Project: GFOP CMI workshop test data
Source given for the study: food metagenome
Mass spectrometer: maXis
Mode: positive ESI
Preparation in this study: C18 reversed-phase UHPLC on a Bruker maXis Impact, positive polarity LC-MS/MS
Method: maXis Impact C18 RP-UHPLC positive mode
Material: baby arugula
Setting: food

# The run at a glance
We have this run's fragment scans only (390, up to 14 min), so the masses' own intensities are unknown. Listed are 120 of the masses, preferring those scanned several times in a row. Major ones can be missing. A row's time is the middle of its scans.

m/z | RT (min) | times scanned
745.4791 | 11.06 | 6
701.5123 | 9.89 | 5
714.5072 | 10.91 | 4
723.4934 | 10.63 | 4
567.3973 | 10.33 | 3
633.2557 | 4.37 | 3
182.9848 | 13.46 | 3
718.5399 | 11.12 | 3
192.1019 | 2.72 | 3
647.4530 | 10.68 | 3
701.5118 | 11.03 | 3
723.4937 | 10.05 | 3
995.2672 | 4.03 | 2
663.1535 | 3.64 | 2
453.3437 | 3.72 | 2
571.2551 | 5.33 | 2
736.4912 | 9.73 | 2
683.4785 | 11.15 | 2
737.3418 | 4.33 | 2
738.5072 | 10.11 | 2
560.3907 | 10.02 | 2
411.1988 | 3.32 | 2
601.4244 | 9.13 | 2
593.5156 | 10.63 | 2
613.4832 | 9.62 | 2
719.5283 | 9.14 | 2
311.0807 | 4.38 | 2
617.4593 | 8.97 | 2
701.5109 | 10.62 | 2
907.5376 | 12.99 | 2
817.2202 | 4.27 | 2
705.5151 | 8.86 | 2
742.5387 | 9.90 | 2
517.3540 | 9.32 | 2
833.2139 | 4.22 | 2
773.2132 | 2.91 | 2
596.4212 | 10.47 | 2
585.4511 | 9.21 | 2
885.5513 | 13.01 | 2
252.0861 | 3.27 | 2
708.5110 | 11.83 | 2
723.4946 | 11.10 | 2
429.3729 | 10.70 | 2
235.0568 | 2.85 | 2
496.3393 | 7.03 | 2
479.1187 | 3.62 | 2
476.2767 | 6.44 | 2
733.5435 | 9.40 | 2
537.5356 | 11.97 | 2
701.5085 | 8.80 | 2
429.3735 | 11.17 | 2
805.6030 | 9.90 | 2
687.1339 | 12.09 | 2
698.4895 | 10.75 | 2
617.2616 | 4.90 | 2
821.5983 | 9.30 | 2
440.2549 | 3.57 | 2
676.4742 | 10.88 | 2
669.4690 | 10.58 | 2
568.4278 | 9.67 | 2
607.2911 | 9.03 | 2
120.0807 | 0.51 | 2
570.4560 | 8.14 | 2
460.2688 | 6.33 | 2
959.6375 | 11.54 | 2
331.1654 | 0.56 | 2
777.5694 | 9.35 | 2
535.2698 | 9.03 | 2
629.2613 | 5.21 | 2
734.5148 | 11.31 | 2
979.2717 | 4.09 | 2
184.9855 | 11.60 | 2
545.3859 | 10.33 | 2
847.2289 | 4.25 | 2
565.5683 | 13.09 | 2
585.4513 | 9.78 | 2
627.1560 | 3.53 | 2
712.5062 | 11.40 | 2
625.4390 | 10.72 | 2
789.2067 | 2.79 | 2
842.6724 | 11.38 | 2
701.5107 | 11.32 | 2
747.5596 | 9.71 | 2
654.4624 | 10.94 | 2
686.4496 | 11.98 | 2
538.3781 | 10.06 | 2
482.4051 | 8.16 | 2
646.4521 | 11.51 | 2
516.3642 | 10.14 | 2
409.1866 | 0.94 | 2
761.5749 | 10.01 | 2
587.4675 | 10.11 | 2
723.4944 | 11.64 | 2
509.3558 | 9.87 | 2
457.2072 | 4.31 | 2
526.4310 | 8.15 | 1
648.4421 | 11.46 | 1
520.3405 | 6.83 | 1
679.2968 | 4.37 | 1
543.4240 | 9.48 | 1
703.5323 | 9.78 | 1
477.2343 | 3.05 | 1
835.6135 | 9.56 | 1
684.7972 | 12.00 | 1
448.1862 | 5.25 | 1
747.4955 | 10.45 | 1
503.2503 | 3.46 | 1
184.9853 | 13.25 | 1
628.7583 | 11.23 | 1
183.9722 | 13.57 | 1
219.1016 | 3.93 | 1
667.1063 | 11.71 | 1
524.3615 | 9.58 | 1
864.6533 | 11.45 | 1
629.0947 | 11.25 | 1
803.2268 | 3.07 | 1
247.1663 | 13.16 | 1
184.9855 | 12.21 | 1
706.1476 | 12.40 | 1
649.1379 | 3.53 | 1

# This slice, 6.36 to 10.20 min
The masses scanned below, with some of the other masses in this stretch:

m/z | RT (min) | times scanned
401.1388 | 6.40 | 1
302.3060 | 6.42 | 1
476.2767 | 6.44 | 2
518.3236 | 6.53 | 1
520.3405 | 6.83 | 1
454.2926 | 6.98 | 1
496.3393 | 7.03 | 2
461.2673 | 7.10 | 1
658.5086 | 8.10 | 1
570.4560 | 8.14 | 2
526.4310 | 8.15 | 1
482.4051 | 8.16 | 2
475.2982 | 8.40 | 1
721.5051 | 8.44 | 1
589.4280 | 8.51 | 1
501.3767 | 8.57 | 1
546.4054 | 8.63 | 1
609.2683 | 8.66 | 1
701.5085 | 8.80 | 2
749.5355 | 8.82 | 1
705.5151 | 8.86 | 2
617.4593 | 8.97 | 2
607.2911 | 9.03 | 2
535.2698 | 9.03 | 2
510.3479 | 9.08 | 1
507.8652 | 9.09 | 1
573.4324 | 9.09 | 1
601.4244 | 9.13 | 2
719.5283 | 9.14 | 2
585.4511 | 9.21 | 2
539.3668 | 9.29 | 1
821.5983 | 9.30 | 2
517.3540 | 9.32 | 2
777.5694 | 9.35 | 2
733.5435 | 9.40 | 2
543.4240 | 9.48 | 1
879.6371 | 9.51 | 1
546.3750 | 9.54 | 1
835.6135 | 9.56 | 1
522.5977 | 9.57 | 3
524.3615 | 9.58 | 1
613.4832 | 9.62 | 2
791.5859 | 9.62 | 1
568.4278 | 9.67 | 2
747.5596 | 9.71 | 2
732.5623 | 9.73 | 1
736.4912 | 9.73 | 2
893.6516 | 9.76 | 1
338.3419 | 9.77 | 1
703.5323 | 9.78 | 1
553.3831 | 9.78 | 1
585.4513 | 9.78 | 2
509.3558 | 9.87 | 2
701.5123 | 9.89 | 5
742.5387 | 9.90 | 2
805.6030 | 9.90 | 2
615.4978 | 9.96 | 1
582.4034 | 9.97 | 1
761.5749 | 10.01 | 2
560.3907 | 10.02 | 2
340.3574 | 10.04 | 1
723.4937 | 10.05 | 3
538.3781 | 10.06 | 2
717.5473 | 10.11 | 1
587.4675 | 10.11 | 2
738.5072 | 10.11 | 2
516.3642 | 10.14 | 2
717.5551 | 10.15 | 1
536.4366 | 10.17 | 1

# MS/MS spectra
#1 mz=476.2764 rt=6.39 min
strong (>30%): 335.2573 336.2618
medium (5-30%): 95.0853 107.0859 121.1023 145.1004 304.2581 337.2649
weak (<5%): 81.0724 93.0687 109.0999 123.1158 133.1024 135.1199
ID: LPE 18:3, C23H42NO7P, [M+H]+; lysophosphatidylethanolamine by its class-specific fragments.
Fragment ions:
  m/z 95.0853 C7H11+
  m/z 107.0859 C8H11+
  m/z 123.1158 C9H15+
  m/z 145.1004 C11H13+
  m/z 335.2573 C21H35O3+

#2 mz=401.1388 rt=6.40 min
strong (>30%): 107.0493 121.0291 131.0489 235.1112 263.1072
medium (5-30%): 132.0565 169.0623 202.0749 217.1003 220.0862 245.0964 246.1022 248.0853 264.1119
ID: Best ion formula, uncertain: C25H21O5+.
Fragment ions:
  m/z 107.0493 C7H7O+
  m/z 121.0291 C7H5O2+
  m/z 131.0489 C9H7O+
  m/z 132.0565 C9H8O+•
  m/z 217.1003 C17H13+
  m/z 235.1112 C17H15O+
  m/z 245.0964 C18H13O+
  m/z 263.1072 C18H15O2+

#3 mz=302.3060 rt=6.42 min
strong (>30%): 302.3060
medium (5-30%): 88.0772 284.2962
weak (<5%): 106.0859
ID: Composition C18H40NO2+; not identified further.
Fragment ions:
  m/z 284.2962 C18H38NO+ loss of H2O
  m/z 302.3060 C18H40NO2+ precursor

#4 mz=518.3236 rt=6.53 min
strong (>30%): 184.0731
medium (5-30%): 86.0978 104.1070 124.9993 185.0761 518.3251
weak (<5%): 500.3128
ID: Lipid: LPC 18:3 (C26H48NO7P, [M+H]+).
Fragment ions:
  m/z 104.1070 C5H14NO+
  m/z 124.9993 C2H6O4P+
  m/z 184.0731 C5H15NO4P+
  m/z 518.3251 C26H49NO7P+ precursor

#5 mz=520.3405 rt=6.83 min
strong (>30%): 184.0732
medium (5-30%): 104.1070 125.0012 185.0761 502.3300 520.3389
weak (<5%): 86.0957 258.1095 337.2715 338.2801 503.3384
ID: Fragments are those of a lysophosphatidylcholine. Mass fits LPC 18:2, C26H50NO7P, as [M+H]+.
Fragment ions:
  m/z 86.0957 C5H12N+
  m/z 104.1070 C5H14NO+
  m/z 184.0732 C5H15NO4P+
  m/z 502.3300 C26H49NO6P+ loss of H2O
  m/z 520.3389 C26H51NO7P+ precursor

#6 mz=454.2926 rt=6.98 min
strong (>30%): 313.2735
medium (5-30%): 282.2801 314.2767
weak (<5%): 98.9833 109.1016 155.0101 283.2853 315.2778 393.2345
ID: [M+H]+ of LPE 16:0, C21H44NO7P (rule-based lipid annotation).
Fragment ions:
  m/z 282.2801 C18H36NO+
  m/z 313.2735 C19H37O3+

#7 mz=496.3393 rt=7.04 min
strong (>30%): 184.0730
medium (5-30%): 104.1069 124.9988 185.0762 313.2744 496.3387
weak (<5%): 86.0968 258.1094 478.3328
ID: LPC 16:0, C24H50NO7P, [M+H]+; lysophosphatidylcholine by its class-specific fragments. Branching and the place of the chain on the backbone are not determined.
Fragment ions:
  m/z 86.0968 C5H12N+
  m/z 104.1069 C5H14NO+
  m/z 184.0730 C5H15NO4P+
  m/z 313.2744 C19H37O3+
  m/z 496.3387 C24H51NO7P+ precursor

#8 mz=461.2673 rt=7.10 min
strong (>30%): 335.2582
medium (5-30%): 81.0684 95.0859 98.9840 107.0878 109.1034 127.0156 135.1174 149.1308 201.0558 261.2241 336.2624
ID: Likely formula C23H41O7P ([M+H]+, ion C23H42O7P+). Likely class: Glycerophospholipids.
Fragment ions:
  m/z 95.0859 C7H11+
  m/z 98.9840 H4O4P+
  m/z 127.0156 C2H8O4P+
  m/z 135.1174 C10H15+
  m/z 335.2582 C21H35O3+
Possible structures for C23H41O7P [M+H]+ (probability):
  CCC=CCC=CCC=CCCCCCCCC(=O)OCC(O)COP(=O)(O)OCC 0.44
  CCC=CCC=CCC=CCCCCCCCC(=O)OC(CO)COP(=O)(O)OCC (in silico) 0.04
  not listed 0.52

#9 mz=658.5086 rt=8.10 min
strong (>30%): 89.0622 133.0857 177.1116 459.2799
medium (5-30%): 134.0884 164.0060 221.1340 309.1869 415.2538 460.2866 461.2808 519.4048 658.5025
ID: Likely formula C33H68O11 ([M+NH4]+, ion C33H72NO11+). Likely class: Organooxygen compounds.
Fragment ions:
  m/z 133.0857 C6H13O3+
  m/z 177.1116 C8H17O4+
  m/z 415.2538 C18H39O10+
  m/z 459.2799 C20H43O11+
  m/z 658.5025 C33H72NO11+ precursor
Possible structures for C33H68O11 [M+NH4]+ (probability):
  CCCCCCCCCCCC(C)OCCOCCOCCOCCOCCOCCOCCOCCOCCOCCO 0.13
  C13-Alcohol-10-ethoxylate, CCCCCCCCCCCCCOCCOCCOCCOCCOCCOCCOCCOCCOCCOCCO 0.11
  not listed 0.76

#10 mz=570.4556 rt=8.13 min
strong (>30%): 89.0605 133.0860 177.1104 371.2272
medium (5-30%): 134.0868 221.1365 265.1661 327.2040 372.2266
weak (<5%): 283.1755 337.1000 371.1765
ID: Likely formula C29H60O9 ([M+NH4]+, ion C29H64NO9+). Likely class: Organooxygen compounds.
Fragment ions:
  m/z 89.0605 C4H9O2+
  m/z 133.0860 C6H13O3+
  m/z 283.1755 C12H27O7+
  m/z 371.2272 C16H35O9+
Possible structures for C29H60O9 [M+NH4]+ (probability):
  CCCCCCCCCCCC(C)OCCOCCOCCOCCOCCOCCOCCOCCO 0.26
  CCCCCCCCCCCCCOCCOCCOCCOCCOCCOCCOCCOCCO 0.14
  CCCCCCCCCCC(CC)OCCOCCOCCOCCOCCOCCOCCOCCO (in silico) 0.04
  CCCCCCC(CCCCCC)OCCOCCOCCOCCOCCOCCOCCOCCO (in silico) 0.03
  not listed 0.53

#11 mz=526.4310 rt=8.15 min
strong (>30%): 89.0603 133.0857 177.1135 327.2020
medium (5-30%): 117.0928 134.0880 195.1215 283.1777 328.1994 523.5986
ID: Likely formula C27H56O8 ([M+NH4]+, ion C27H60NO8+). Likely class: Organooxygen compounds.
Fragment ions:
  m/z 327.2020 C14H31O8+
Possible structures for C27H56O8 [M+NH4]+ (probability):
  CCCCCCCCCCCCCOCCOCCOCCOCCOCCOCCOCCO 0.19
  CCCCCCCCCCCC(C)OCCOCCOCCOCCOCCOCCOCCO (in silico) 0.10
  not listed 0.71

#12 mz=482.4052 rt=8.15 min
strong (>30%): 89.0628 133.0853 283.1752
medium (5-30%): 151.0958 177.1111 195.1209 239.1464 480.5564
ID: Likely formula C25H52O7 ([M+NH4]+, ion C25H56NO7+). Likely class: Organooxygen compounds. This scan alone may not settle the call.
Fragment ions:
  m/z 151.0958 C6H15O4+
  m/z 283.1752 C12H27O7+
Possible structures for C25H52O7 [M+NH4]+ (probability):
  CCCCCCCCCCCCCOCCOCCOCCOCCOCCOCCO 0.22
  CCCCCCCCCCCC(C)OCCOCCOCCOCCOCCOCCO (in silico) 0.06
  not listed 0.72

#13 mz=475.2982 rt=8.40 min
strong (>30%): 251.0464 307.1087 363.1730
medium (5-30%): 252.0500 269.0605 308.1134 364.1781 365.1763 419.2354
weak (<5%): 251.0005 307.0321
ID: Likely formula C28H43O4P ([M+H]+, ion C28H44O4P+).
Fragment ions:
  m/z 251.0464 C12H12O4P+
  m/z 307.1087 C16H20O4P+
  m/z 363.1730 C20H28O4P+
  m/z 419.2354 C24H36O4P+ loss of C4H8

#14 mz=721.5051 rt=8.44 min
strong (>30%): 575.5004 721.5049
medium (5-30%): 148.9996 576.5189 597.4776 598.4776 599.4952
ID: Candidate ion formulas, none certain: C37H75N2O7P2+ 0.10.

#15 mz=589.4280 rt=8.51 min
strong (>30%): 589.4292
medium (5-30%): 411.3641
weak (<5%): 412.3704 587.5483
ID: Composition C30H62NaO9+; not identified further. Another ion of the same compound would help confirm this.

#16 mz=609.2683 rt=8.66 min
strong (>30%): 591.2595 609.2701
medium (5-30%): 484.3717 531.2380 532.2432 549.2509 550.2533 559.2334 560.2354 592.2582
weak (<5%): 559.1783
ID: Ion C34H41O10+; neutral C34H40O10, RDBE 15; structure open.
Fragment ions:
  m/z 531.2380 C32H35O7+ loss of C2H6O3
  m/z 549.2509 C32H37O8+ loss of C2H4O2
  m/z 550.2533 C32H38O8+•
  m/z 559.2334 C33H35O8+
  m/z 591.2595 C34H39O9+ loss of H2O
  m/z 609.2701 C34H41O10+ precursor

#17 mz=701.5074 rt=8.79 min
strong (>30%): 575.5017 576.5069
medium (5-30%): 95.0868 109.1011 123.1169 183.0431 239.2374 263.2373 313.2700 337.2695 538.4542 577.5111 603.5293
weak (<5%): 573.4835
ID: Likely formula C39H73O8P ([M+H]+, ion C39H74O8P+). Likely class: Glycerophospholipids.
Fragment ions:
  m/z 109.1011 C8H13+
  m/z 123.1169 C9H15+
  m/z 183.0431 C12H7O2+
  m/z 239.2374 C16H31O+
  m/z 263.2373 C18H31O+
  m/z 575.5017 C37H67O4+

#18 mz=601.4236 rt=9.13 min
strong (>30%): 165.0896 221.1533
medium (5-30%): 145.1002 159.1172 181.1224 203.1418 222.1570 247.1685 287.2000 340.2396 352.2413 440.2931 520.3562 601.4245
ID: Best ion formula, uncertain: C40H57O4+.
Fragment ions:
  m/z 145.1002 C11H13+
  m/z 159.1172 C12H15+
  m/z 181.1224 C11H17O2+
  m/z 221.1533 C14H21O2+
  m/z 247.1685 C16H23O2+
  m/z 287.2000 C19H27O2+
  m/z 340.2396 C23H32O2+•
  m/z 352.2413 C24H32O2+•
  m/z 440.2931 C28H40O4+•
  m/z 520.3562 C34H48O4+•
  m/z 601.4245 C40H57O4+ precursor

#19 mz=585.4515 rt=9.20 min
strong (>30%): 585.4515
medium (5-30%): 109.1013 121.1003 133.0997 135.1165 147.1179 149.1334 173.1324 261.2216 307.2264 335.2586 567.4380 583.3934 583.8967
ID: Best ion formula, uncertain: C37H61O5+.
Fragment ions:
  m/z 109.1013 C8H13+
  m/z 121.1003 C9H13+
  m/z 135.1165 C10H15+
  m/z 149.1334 C11H17+
  m/z 173.1324 C13H17+
  m/z 261.2216 C18H29O+
  m/z 307.2264 C19H31O3+
  m/z 335.2586 C21H35O3+
  m/z 567.4380 C37H59O4+ loss of H2O
  m/z 585.4515 C37H61O5+ precursor

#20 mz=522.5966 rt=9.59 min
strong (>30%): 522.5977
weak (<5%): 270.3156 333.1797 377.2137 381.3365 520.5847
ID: Composition C36H76N+; not identified further.

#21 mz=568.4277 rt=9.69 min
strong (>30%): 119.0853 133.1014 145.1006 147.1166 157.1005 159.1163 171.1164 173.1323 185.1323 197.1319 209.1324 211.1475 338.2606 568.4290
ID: By mass alone: 173.1323 C13H17+, 171.1164 C13H15+, 159.1163 C12H15+, 157.1005 C12H13+, 147.1166 C11H15+, 145.1006 C11H13+, 133.1014 C10H13+, 119.0853 C9H11+. Candidate ion formulas, none certain: C36H59NO2P+ 0.13.

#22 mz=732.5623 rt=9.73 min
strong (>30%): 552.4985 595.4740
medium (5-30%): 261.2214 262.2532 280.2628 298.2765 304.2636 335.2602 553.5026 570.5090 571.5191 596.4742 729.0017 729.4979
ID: Composition C40H78NO10+; not identified further.

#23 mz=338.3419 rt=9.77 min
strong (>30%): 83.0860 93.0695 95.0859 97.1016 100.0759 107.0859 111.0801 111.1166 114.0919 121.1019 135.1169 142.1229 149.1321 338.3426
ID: Likely formula C22H43NO ([M+H]+, ion C22H44NO+). Likely class: Fatty Acyls.
Fragment ions:
  m/z 83.0860 C6H11+
  m/z 93.0695 C7H9+
  m/z 95.0859 C7H11+
  m/z 97.1016 C7H13+
  m/z 100.0759 C5H10NO+
  m/z 107.0859 C8H11+
  m/z 111.0801 C7H11O+
  m/z 111.1166 C8H15+
  m/z 114.0919 C6H12NO+
  m/z 121.1019 C9H13+
  m/z 135.1169 C10H15+
  m/z 142.1229 C8H16NO+
  m/z 149.1321 C11H17+
  m/z 338.3426 C22H44NO+ precursor

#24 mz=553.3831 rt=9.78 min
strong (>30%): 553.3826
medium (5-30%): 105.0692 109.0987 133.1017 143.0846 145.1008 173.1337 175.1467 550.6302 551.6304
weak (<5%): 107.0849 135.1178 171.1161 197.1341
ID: By mass alone: 171.1161 C13H15+, 145.1008 C11H13+, 143.0846 C11H11+, 133.1017 C10H13+, 107.0849 C8H11+, 105.0692 C8H9+.

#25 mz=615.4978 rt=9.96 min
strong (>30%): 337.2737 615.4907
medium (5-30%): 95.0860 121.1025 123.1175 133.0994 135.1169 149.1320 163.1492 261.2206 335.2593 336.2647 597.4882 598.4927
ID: Mass differences fit H2O to 597.4882. By mass alone: 149.1320 C11H17+, 135.1169 C10H15+, 123.1175 C9H15+, 95.0860 C7H11+.

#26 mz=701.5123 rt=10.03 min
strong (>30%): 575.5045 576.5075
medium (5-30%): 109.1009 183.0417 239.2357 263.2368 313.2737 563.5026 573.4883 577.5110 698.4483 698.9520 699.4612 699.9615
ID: Tentatively 1-palmitoyl-2-linoleoyl-glycero-3-phosphoethanol, CCCCCC=CCC=CCCCCCCCC(=O)OC(COC(=O)CCCCCCCCCCCCCCC)COP(=O)(O)OCC or a related isomer (C39H73O8P, [M+H]+).

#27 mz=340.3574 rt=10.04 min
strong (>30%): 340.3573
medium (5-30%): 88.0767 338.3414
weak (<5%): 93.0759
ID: Composition C22H46NO+; not identified further.

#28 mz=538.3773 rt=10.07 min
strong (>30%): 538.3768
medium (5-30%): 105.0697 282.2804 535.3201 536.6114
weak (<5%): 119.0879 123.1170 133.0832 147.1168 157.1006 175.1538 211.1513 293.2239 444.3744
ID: By mass alone: 157.1006 C12H13+, 147.1168 C11H15+, 123.1170 C9H15+, 105.0697 C8H9+.

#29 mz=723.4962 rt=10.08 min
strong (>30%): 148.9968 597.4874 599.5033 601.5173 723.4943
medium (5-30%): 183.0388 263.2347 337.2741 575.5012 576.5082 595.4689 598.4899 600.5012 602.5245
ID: Best ion formula, uncertain: C39H73NaO8P+. Another ion of the same compound would help confirm this.
Fragment ions:
  m/z 148.9968 C2H7NaO4P+
  m/z 263.2347 C16H32NaO+
  m/z 337.2741 C21H37O3+
  m/z 599.5033 C37H68NaO4+
  m/z 601.5173 C37H70NaO4+
  m/z 723.4943 C39H73NaO8P+ precursor

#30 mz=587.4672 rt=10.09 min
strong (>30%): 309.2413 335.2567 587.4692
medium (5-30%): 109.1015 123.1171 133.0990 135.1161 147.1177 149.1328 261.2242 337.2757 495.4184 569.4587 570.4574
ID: Best ion formula, uncertain: C37H63O5+.
Fragment ions:
  m/z 109.1015 C8H13+
  m/z 123.1171 C9H15+
  m/z 135.1161 C10H15+
  m/z 147.1177 C11H15+
  m/z 149.1328 C11H17+
  m/z 309.2413 C19H33O3+
  m/z 335.2567 C21H35O3+
  m/z 495.4184 C34H55O2+ loss of C3H8O3
  m/z 569.4587 C37H61O4+ loss of H2O
  m/z 587.4692 C37H63O5+ precursor

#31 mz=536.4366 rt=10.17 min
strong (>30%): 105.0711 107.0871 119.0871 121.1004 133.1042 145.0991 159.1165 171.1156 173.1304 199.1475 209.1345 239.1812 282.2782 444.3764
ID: By mass alone: 159.1165 C12H15+, 121.1004 C9H13+.

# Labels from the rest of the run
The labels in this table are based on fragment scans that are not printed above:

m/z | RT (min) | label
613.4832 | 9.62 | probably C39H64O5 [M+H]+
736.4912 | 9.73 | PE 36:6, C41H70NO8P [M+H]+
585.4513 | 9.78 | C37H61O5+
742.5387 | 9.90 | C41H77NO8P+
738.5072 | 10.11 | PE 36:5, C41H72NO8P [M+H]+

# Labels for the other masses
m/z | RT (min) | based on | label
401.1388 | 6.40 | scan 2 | tentatively C25H21O5+
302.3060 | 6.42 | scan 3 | C18H40NO2+
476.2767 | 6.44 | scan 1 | LPE 18:3, C23H42NO7P [M+H]+
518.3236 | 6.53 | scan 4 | LPC 18:3, C26H48NO7P [M+H]+
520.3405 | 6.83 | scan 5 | LPC 18:2, C26H50NO7P [M+H]+
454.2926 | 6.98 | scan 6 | LPE 16:0, C21H44NO7P [M+H]+
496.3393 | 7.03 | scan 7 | LPC 16:0, C24H50NO7P [M+H]+
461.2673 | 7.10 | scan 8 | probably C23H41O7P [M+H]+
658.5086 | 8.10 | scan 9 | probably C33H68O11 [M+NH4]+
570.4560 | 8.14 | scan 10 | probably C29H60O9 [M+NH4]+
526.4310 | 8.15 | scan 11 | probably C27H56O8 [M+NH4]+
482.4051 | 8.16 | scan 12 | probably C25H52O7 [M+NH4]+
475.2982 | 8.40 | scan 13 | probably C28H43O4P [M+H]+
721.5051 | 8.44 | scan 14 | unknown
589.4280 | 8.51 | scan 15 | probably C30H62NaO9+
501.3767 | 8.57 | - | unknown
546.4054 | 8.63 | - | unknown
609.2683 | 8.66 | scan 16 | C34H41O10+
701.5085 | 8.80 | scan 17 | probably C39H73O8P [M+H]+
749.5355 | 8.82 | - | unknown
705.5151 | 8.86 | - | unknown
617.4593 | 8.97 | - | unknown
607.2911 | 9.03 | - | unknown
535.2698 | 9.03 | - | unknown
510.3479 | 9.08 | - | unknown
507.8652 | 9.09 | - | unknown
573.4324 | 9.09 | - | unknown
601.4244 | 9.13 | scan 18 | tentatively C40H57O4+
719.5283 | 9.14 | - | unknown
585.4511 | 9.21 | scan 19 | tentatively C37H61O5+
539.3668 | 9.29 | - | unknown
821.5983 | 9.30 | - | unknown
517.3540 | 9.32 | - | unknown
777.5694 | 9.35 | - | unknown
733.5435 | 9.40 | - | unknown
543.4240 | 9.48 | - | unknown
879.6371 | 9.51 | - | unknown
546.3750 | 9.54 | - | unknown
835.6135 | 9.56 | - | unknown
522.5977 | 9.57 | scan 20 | probably C36H76N+
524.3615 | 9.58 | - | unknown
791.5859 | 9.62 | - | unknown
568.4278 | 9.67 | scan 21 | unknown
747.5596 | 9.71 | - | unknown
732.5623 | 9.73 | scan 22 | probably C40H78NO10+
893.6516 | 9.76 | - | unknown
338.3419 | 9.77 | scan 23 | probably C22H43NO [M+H]+
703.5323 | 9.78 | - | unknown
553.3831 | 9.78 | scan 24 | unknown
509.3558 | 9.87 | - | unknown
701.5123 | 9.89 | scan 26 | tentatively 1-palmitoyl-2-linoleoyl-glycero-3-phosphoethanol or an isomer, C39H73O8P [M+H]+
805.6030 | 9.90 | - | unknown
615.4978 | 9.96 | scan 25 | unknown
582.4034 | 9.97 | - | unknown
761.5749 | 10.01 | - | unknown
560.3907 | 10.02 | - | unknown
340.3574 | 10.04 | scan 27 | probably C22H46NO+
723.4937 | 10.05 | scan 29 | tentatively C39H73NaO8P+
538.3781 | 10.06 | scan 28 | unknown
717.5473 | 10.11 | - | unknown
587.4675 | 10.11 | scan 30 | tentatively C37H63O5+
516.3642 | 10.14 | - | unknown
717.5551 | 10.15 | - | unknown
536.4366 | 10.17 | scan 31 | unknown